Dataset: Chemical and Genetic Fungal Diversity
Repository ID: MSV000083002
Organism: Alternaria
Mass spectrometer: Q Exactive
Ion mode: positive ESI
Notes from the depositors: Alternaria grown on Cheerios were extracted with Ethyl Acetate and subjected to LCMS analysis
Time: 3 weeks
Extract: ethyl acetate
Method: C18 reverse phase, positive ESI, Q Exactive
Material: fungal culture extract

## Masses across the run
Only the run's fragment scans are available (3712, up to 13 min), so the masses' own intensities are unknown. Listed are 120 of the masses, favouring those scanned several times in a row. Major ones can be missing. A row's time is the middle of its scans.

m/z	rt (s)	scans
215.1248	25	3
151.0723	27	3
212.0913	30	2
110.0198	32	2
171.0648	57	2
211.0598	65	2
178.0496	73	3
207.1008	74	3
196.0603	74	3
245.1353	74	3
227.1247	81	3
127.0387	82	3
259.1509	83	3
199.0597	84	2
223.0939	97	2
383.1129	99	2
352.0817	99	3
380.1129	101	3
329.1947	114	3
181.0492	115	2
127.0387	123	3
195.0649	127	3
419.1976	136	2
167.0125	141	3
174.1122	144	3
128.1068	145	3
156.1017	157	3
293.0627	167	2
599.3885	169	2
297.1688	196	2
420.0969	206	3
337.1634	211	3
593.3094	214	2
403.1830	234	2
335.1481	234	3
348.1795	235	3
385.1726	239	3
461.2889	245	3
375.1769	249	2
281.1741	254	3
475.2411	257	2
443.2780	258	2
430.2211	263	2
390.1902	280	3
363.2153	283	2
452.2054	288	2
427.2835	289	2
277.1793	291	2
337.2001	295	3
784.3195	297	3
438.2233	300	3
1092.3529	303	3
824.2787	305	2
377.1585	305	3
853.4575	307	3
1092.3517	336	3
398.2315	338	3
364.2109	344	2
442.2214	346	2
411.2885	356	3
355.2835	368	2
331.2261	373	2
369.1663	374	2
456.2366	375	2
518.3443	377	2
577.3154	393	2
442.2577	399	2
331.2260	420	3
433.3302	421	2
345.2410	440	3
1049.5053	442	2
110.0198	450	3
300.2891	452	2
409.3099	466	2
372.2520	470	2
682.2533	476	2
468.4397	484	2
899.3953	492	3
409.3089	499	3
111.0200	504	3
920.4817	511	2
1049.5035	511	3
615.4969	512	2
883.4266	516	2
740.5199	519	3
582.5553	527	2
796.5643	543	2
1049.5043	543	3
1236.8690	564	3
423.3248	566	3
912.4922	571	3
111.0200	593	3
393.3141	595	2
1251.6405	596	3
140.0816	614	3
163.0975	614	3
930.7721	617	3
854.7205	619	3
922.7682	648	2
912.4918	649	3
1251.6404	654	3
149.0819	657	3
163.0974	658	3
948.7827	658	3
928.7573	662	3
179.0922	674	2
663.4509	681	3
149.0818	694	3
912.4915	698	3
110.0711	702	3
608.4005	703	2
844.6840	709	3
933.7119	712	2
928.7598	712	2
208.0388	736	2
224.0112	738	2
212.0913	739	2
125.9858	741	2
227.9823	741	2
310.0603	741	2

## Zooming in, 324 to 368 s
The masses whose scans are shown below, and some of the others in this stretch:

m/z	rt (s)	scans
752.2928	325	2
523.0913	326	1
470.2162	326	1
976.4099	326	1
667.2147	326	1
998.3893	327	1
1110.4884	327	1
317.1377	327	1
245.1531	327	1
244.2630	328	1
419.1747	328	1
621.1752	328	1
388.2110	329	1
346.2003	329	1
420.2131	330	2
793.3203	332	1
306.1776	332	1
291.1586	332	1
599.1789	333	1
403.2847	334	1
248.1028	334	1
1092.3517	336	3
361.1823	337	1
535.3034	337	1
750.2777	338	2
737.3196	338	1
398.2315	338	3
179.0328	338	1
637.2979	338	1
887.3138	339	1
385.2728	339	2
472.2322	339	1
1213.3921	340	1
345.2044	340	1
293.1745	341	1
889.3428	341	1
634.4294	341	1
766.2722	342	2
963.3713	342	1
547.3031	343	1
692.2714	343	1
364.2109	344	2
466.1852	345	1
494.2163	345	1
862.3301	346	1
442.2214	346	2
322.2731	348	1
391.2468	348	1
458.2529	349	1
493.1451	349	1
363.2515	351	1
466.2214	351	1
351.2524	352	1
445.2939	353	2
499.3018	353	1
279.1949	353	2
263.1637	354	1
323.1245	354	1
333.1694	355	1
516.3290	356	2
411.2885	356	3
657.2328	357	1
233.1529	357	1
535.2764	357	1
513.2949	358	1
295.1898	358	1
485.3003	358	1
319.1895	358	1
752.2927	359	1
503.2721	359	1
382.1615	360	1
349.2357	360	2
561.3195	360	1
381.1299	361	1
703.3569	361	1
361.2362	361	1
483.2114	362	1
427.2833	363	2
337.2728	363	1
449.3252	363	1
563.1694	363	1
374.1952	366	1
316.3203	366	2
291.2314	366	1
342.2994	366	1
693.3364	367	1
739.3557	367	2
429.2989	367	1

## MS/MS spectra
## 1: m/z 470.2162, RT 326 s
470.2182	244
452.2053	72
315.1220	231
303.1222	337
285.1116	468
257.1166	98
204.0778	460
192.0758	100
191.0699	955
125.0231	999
Level 4: C26H31NO7 | [M+H]+.
Fragment ions:
m/z 470.2182 precursor
m/z 452.2053 C26H30NO6+
m/z 315.1220 C18H19O5+
m/z 303.1222 C17H19O5+
m/z 285.1116 C17H17O4+
m/z 257.1166 C16H17O3+
m/z 204.0778 C12H12O3+•
m/z 191.0699 C11H11O3+
m/z 125.0231 C6H5O3+

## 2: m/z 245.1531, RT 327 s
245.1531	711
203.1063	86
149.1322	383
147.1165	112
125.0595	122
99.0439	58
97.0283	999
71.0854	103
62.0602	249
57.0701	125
The ion is C16H21O2+.
Fragment ions:
m/z 245.1531 precursor
m/z 203.1063 C13H15O2+
m/z 149.1322 C11H17+
m/z 147.1165 C11H15+
m/z 125.0595 C7H9O2+
m/z 99.0439 C5H7O2+
m/z 97.0283 C5H5O2+
m/z 71.0854 C5H11+
m/z 57.0701 C4H9+

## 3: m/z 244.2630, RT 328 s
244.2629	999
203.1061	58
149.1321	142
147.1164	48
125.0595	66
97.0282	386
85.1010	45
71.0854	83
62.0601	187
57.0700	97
The ion is C15H34NO+.

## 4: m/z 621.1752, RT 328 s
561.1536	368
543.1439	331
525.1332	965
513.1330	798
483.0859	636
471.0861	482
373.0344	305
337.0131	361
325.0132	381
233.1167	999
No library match. Ranked ion formulas (unconfirmed): C24H33N2O17+ 0.53. Under C24H33N2O17+: assigned product ions: 561.1536 C22H29N2O15+, 543.1439 C22H27N2O14+, 525.1332 C22H25N2O13+, 513.1330 C21H25N2O13+, 471.0861 C18H19N2O13+, 373.0344 C9H13N2O14+, 233.1167 C14H17O3+. Neutral losses: C2H4O2 to 561.1536.

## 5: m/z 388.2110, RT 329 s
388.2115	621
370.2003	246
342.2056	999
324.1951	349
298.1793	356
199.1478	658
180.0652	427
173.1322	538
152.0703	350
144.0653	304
The ion is C22H30NO5+.
Fragment ions:
m/z 388.2115 precursor
m/z 370.2003 C22H28NO4+
m/z 342.2056 C21H28NO3+
m/z 324.1951 C21H26NO2+
m/z 298.1793 C19H24NO2+
m/z 199.1478 C15H19+
m/z 180.0652 C9H10NO3+
m/z 173.1322 C13H17+
m/z 152.0703 C8H10NO2+
m/z 144.0653 C6H10NO3+

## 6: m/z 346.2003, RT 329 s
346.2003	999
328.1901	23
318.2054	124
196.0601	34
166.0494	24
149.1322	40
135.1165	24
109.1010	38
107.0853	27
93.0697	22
The ion is C20H28NO4+.
Fragment ions:
m/z 346.2003 precursor
m/z 328.1901 C20H26NO3+
m/z 318.2054 C19H28NO3+
m/z 196.0601 C9H10NO4+
m/z 166.0494 C8H8NO3+
m/z 149.1322 C11H17+
m/z 135.1165 C10H15+
m/z 109.1010 C8H13+
m/z 107.0853 C8H11+
m/z 93.0697 C7H9+

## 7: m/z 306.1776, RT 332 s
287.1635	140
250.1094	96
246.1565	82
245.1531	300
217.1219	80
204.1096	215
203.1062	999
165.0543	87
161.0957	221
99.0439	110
Ion formula probably C18H25O4+. The selected precursor is its M+1 isotope peak.

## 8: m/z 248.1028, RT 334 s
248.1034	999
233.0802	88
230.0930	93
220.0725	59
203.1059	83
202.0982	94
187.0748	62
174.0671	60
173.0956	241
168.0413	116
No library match. Formula: undetermined. Neutral losses: H2O to 230.0930, C2H4 to 220.0725, CH2O2 to 202.0982.

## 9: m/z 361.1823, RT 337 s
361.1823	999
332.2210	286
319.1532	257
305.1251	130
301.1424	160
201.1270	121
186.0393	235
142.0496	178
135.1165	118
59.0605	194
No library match. Formula: undetermined. Fragments with one fitting formula: 142.0496 C6H8NO3+, 135.1165 C10H15+, 59.0605 C2H7N2+.

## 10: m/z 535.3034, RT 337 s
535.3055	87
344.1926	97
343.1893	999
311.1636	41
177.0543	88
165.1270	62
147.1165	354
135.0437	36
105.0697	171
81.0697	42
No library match. Ranked ion formulas (unconfirmed): C25H47N2O8S+ 0.36. Fragments with one fitting formula: 165.1270 C11H17O+, 147.1165 C11H15+, 105.0697 C8H9+.

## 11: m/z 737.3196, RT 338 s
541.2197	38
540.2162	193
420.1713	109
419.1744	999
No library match. Ranked ion formulas (unconfirmed): C46H45N2O7+ 0.17.

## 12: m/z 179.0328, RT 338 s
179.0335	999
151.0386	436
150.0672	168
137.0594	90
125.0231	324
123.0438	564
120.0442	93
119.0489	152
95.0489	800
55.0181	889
Ion C9H7O4+, likely [M+H]+ of C9H6O4; structure open.
Fragment ions:
m/z 179.0335 precursor
m/z 151.0386 C8H7O3+
m/z 125.0231 C6H5O3+
m/z 123.0438 C7H7O2+
m/z 95.0489 C6H7O+
m/z 55.0181 C3H3O+

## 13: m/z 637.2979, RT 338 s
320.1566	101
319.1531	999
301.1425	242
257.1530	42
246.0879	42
Ion formula probably C36H45O10+. Another ion of the same compound would help confirm this.
Fragment ions:
m/z 319.1531 C18H23O5+
m/z 301.1425 C18H21O4+
m/z 257.1530 C17H21O2+

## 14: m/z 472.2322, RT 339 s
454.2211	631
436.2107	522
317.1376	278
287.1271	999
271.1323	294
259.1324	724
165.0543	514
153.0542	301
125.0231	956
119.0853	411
The ion is C26H34NO7+.
Fragment ions:
m/z 454.2211 C26H32NO6+
m/z 436.2107 C26H30NO5+
m/z 317.1376 C18H21O5+
m/z 287.1271 C17H19O4+
m/z 271.1323 C17H19O3+
m/z 259.1324 C16H19O3+
m/z 165.0543 C9H9O3+
m/z 153.0542 C8H9O3+
m/z 125.0231 C6H5O3+
m/z 119.0853 C9H11+

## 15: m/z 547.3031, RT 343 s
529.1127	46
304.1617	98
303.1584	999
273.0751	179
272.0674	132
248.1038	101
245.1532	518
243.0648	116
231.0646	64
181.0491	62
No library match. Ranked ion formulas (unconfirmed): C34H43O6+ 0.25.

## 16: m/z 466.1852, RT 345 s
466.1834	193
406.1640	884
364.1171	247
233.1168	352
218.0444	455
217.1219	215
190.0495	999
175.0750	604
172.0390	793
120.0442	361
Ion C26H28NO7+, likely [M+H]+ of C26H27NO7; structure open.
Fragment ions:
m/z 466.1834 precursor
m/z 406.1640 C24H24NO5+
m/z 364.1171 C21H18NO5+
m/z 233.1168 C14H17O3+
m/z 218.0444 C11H8NO4+
m/z 217.1219 C14H17O2+
m/z 190.0495 C10H8NO3+
m/z 175.0750 C11H11O2+
m/z 172.0390 C10H6NO2+
m/z 120.0442 C7H6NO+

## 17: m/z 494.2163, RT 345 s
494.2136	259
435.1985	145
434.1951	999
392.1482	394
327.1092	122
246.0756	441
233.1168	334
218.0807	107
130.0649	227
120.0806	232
The ion is C28H32NO7+.
Fragment ions:
m/z 494.2136 precursor
m/z 434.1951 C26H28NO5+
m/z 392.1482 C23H22NO5+
m/z 327.1092 C18H17NO5+•
m/z 246.0756 C13H12NO4+
m/z 233.1168 C14H17O3+
m/z 218.0807 C12H12NO3+
m/z 130.0649 C9H8N+
m/z 120.0806 C8H10N+

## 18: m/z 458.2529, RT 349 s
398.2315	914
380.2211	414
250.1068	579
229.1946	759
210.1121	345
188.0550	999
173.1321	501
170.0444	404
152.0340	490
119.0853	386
Ion C26H36NO6+, likely [M+H]+ of C26H35NO6; structure open.
Fragment ions:
m/z 398.2315 C24H32NO4+
m/z 380.2211 C24H30NO3+
m/z 250.1068 C13H16NO4+
m/z 229.1946 C17H25+
m/z 210.1121 C11H16NO3+
m/z 188.0550 C7H10NO5+
m/z 173.1321 C13H17+
m/z 170.0444 C7H8NO4+
m/z 152.0340 C7H6NO3+
m/z 119.0853 C9H11+

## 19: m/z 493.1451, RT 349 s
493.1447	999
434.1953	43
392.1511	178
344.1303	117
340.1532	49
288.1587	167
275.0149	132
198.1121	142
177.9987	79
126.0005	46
Ion formula probably C25H26NaO9+. Another ion of the same compound would help confirm this.

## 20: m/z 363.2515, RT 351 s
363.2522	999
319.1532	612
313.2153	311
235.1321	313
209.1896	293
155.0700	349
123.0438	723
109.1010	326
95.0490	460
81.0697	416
Ion C22H35O4+, likely [M+H]+ of C22H34O4; structure open. Class: Prenol lipids.
Fragment ions:
m/z 363.2522 precursor
m/z 313.2153 C21H29O2+
m/z 235.1321 C14H19O3+
m/z 209.1896 C14H25O+
m/z 155.0700 C8H11O3+
m/z 123.0438 C7H7O2+
m/z 109.1010 C8H13+
m/z 95.0490 C6H7O+
m/z 81.0697 C6H9+

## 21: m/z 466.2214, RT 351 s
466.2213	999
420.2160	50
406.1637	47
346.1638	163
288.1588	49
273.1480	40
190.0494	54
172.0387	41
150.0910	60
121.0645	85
The ion is C27H32NO6+.
Fragment ions:
m/z 466.2213 precursor
m/z 420.2160 C26H30NO4+
m/z 406.1637 C24H24NO5+
m/z 346.1638 C19H24NO5+
m/z 288.1588 C17H22NO3+
m/z 273.1480 C17H21O3+
m/z 190.0494 C10H8NO3+
m/z 172.0387 C10H6NO2+
m/z 150.0910 C9H12NO+
m/z 121.0645 C8H9O+

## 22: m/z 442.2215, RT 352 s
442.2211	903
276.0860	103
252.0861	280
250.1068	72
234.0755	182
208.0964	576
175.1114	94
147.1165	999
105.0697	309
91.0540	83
The ion is C25H32NO6+.
Fragment ions:
m/z 442.2211 precursor
m/z 276.0860 C14H14NO5+
m/z 252.0861 C12H14NO5+
m/z 250.1068 C13H16NO4+
m/z 234.0755 C12H12NO4+
m/z 208.0964 C11H14NO3+
m/z 175.1114 C12H15O+
m/z 147.1165 C11H15+
m/z 105.0697 C8H9+
m/z 91.0540 C7H7+

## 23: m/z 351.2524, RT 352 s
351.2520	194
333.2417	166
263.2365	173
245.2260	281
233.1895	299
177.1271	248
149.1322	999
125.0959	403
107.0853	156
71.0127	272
The ion is C21H35O4+.
Fragment ions:
m/z 351.2520 precursor
m/z 333.2417 C21H33O3+
m/z 263.2365 C18H31O+
m/z 245.2260 C18H29+
m/z 233.1895 C16H25O+
m/z 177.1271 C12H17O+
m/z 149.1322 C11H17+
m/z 125.0959 C8H13O+
m/z 107.0853 C8H11+
m/z 71.0127 C3H3O2+

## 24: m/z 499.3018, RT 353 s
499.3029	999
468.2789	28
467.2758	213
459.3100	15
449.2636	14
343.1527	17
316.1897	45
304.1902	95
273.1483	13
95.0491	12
Ion formula probably C28H44NaO6+.
Fragment ions:
m/z 499.3029 precursor
m/z 467.2758 C27H40NaO5+
m/z 459.3100 C28H43O5+
m/z 273.1483 C17H21O3+
m/z 95.0491 C6H7O+

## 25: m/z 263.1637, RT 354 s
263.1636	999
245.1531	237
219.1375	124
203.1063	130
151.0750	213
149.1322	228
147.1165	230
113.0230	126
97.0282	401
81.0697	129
The ion is C16H23O3+.
Fragment ions:
m/z 263.1636 precursor
m/z 245.1531 C16H21O2+
m/z 219.1375 C14H19O2+
m/z 203.1063 C13H15O2+
m/z 151.0750 C9H11O2+
m/z 149.1322 C11H17+
m/z 147.1165 C11H15+
m/z 113.0230 C5H5O3+
m/z 97.0282 C5H5O2+
m/z 81.0697 C6H9+
Possible structures for C16H24O4 [M+H-H2O]+ (probability):
CC1CCCC=CC2CC(O)CC2C(O)C=CC(=O)O1: 0.28
other: 0.72

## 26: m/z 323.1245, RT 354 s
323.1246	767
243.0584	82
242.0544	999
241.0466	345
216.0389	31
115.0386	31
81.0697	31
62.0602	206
Ion C18H20NaO4+, likely [M+Na]+ of C18H20O4; structure open.
Fragment ions:
m/z 323.1246 precursor
m/z 242.0544 C12H11NaO4+•
m/z 241.0466 C12H10NaO4+

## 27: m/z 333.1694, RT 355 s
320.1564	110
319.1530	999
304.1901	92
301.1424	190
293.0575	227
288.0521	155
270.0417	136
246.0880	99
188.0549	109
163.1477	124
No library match. Ranked ion formulas (unconfirmed): C19H25O5+ 0.17. Neutral losses: CH4O to 301.1424. Fragments with one fitting formula: 163.1477 C12H19+.

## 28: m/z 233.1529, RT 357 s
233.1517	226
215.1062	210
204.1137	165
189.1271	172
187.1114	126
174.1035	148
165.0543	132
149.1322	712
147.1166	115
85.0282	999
The ion is C15H21O2+.
Fragment ions:
m/z 233.1517 precursor
m/z 204.1137 C13H16O2+•
m/z 189.1271 C13H17O+
m/z 187.1114 C13H15O+
m/z 174.1035 C12H14O+•
m/z 149.1322 C11H17+
m/z 147.1166 C11H15+
m/z 85.0282 C4H5O2+

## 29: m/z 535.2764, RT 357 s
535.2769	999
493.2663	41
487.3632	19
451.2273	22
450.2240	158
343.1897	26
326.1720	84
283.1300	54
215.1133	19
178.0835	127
Ion C29H40N2NaO6+, likely [M+Na]+ of C29H40N2O6; structure open.
Fragment ions:
m/z 535.2769 precursor
m/z 493.2663 C27H38N2NaO5+
m/z 450.2240 C25H33NNaO5+
m/z 343.1897 C21H27O4+
m/z 326.1720 C18H25NNaO3+
m/z 283.1300 C16H20NaO3+
m/z 178.0835 C8H13NNaO2+

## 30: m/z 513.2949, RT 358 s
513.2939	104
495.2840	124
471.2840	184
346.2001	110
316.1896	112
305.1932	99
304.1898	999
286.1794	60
Elutes with scan 29, and the two masses fit one molecule, C29H40N2O6, as [M+Na]+ there and [M+H]+ here. The ion is then C29H41N2O6+.
Fragment ions:
m/z 513.2939 precursor
m/z 495.2840 C29H39N2O5+
m/z 471.2840 C27H39N2O5+
m/z 346.2001 C20H28NO4+
m/z 316.1896 C19H26NO3+
m/z 304.1898 C18H26NO3+
m/z 286.1794 C18H24NO2+

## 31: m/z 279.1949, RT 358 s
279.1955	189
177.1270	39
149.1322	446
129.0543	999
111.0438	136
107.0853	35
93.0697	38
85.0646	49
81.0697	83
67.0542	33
The ion is C17H27O3+.
Fragment ions:
m/z 279.1955 precursor
m/z 149.1322 C11H17+
m/z 129.0543 C6H9O3+
m/z 111.0438 C6H7O2+
m/z 85.0646 C5H9O+
m/z 81.0697 C6H9+

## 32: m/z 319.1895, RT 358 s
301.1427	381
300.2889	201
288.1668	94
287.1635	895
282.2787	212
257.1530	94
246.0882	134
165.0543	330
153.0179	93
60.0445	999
The ion is C19H27O4+. This scan alone may not settle the call.

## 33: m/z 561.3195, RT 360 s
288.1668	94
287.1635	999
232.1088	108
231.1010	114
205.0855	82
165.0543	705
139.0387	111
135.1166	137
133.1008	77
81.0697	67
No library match. Ranked ion formulas (unconfirmed): C35H45O6+ 0.77. Under C35H45O6+: assigned product ions: 287.1635 C18H23O3+, 231.1010 C14H15O3+, 205.0855 C12H13O3+, 165.0543 C9H9O3+, 139.0387 C7H7O3+, 135.1166 C10H15+, 133.1008 C10H13+, 81.0697 C6H9+.

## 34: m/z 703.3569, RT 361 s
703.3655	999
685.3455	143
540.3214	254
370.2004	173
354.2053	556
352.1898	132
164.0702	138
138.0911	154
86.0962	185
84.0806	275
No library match. Ranked ion formulas (unconfirmed): C40H51N2O9+ 0.53. Top candidate: [M+H]+ of C40H50N2O9. Under C40H51N2O9+: fragments: 685.3455 C40H49N2O8+, 370.2004 C22H28NO4+, 354.2053 C22H28NO3+, 352.1898 C22H26NO3+, 164.0702 C9H10NO2+, 138.0911 C8H12NO+, 86.0962 C5H12N+, 84.0806 C5H10N+. Neutral losses: H2O to 685.3455.

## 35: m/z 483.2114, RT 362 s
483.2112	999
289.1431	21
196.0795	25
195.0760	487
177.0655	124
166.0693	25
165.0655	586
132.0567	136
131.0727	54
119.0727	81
Ion formula probably C26H31N2O7+.
Fragment ions:
m/z 483.2112 precursor
m/z 195.0760 C9H11N2O3+
m/z 177.0655 C9H9N2O2+
m/z 165.0655 C8H9N2O2+
m/z 132.0567 C9H8O+•
m/z 119.0727 C8H9N+•

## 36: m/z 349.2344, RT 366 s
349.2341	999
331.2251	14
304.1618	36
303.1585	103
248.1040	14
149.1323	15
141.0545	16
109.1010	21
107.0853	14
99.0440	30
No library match. Formula: undetermined. Neutral losses: H2O to 331.2251. Fragments with one fitting formula: 149.1323 C11H17+, 141.0545 C7H9O3+, 109.1010 C8H13+, 107.0853 C8H11+, 99.0440 C5H7O2+.

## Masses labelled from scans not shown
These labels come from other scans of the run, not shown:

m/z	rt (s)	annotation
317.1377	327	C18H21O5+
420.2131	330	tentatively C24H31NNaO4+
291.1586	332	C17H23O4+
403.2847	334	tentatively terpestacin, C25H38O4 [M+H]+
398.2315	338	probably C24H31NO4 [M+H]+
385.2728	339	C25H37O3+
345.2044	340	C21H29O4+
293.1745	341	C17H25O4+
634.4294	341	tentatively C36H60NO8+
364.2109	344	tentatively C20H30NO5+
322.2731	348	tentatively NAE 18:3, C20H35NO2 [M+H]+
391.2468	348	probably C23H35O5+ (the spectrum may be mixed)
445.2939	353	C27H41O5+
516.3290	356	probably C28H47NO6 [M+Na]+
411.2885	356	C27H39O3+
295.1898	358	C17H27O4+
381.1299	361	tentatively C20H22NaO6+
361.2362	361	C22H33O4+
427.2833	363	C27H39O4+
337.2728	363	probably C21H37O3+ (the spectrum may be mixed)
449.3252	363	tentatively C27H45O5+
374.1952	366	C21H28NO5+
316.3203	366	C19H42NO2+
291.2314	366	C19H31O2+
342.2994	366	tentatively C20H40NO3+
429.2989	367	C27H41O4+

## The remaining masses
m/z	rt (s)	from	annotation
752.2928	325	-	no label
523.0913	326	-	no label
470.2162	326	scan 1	probably C26H31NO7 [M+H]+
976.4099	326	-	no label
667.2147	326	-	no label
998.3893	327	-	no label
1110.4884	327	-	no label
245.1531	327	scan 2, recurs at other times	C16H21O2+ (perhaps background, or a peak's tail)
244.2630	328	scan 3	probably C15H34NO+
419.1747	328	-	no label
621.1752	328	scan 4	no label
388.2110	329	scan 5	C22H30NO5+
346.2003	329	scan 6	C20H28NO4+
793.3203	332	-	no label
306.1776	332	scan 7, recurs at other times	perhaps an isotope peak of C18H25O4+ (perhaps background, or a peak's tail)
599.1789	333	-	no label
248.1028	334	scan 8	no label
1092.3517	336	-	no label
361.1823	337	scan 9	no label
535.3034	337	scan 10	no label
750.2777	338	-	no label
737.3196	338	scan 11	no label
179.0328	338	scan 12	probably C9H6O4 [M+H]+
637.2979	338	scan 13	tentatively C36H45O10+
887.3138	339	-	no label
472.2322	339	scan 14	C26H34NO7+
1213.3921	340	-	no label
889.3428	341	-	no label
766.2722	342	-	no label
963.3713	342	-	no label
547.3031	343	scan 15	no label
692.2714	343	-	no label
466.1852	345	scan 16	probably C26H27NO7 [M+H]+
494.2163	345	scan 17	C28H32NO7+
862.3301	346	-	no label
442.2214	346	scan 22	C25H32NO6+
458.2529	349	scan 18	probably C26H35NO6 [M+H]+
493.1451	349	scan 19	tentatively C25H26NaO9+
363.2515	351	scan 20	probably C22H34O4 [M+H]+
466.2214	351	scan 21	C27H32NO6+
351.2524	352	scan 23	C21H35O4+
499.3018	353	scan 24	tentatively C28H44NaO6+
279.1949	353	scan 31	C17H27O3+
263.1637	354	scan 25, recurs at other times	C16H23O3+ (perhaps background, or a peak's tail)
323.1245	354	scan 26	probably C18H20O4 [M+Na]+
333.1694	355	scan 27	no label
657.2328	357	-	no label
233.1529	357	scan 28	C15H21O2+
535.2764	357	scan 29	probably C29H40N2O6 [M+Na]+
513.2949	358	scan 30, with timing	probably [M+H]+ of the molecule that gives 535.2764 (C29H40N2O6)
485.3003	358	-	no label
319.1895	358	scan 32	probably C19H27O4+
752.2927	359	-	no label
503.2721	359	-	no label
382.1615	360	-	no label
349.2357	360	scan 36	no label
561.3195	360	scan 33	no label
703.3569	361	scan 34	no label
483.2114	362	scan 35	tentatively C26H31N2O7+
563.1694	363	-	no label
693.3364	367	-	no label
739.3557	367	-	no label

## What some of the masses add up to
- At 357 s, 2 masses probably come from one molecule, C29H40N2O6: 535.2764 [M+Na]+ and 513.2949 [M+H]+.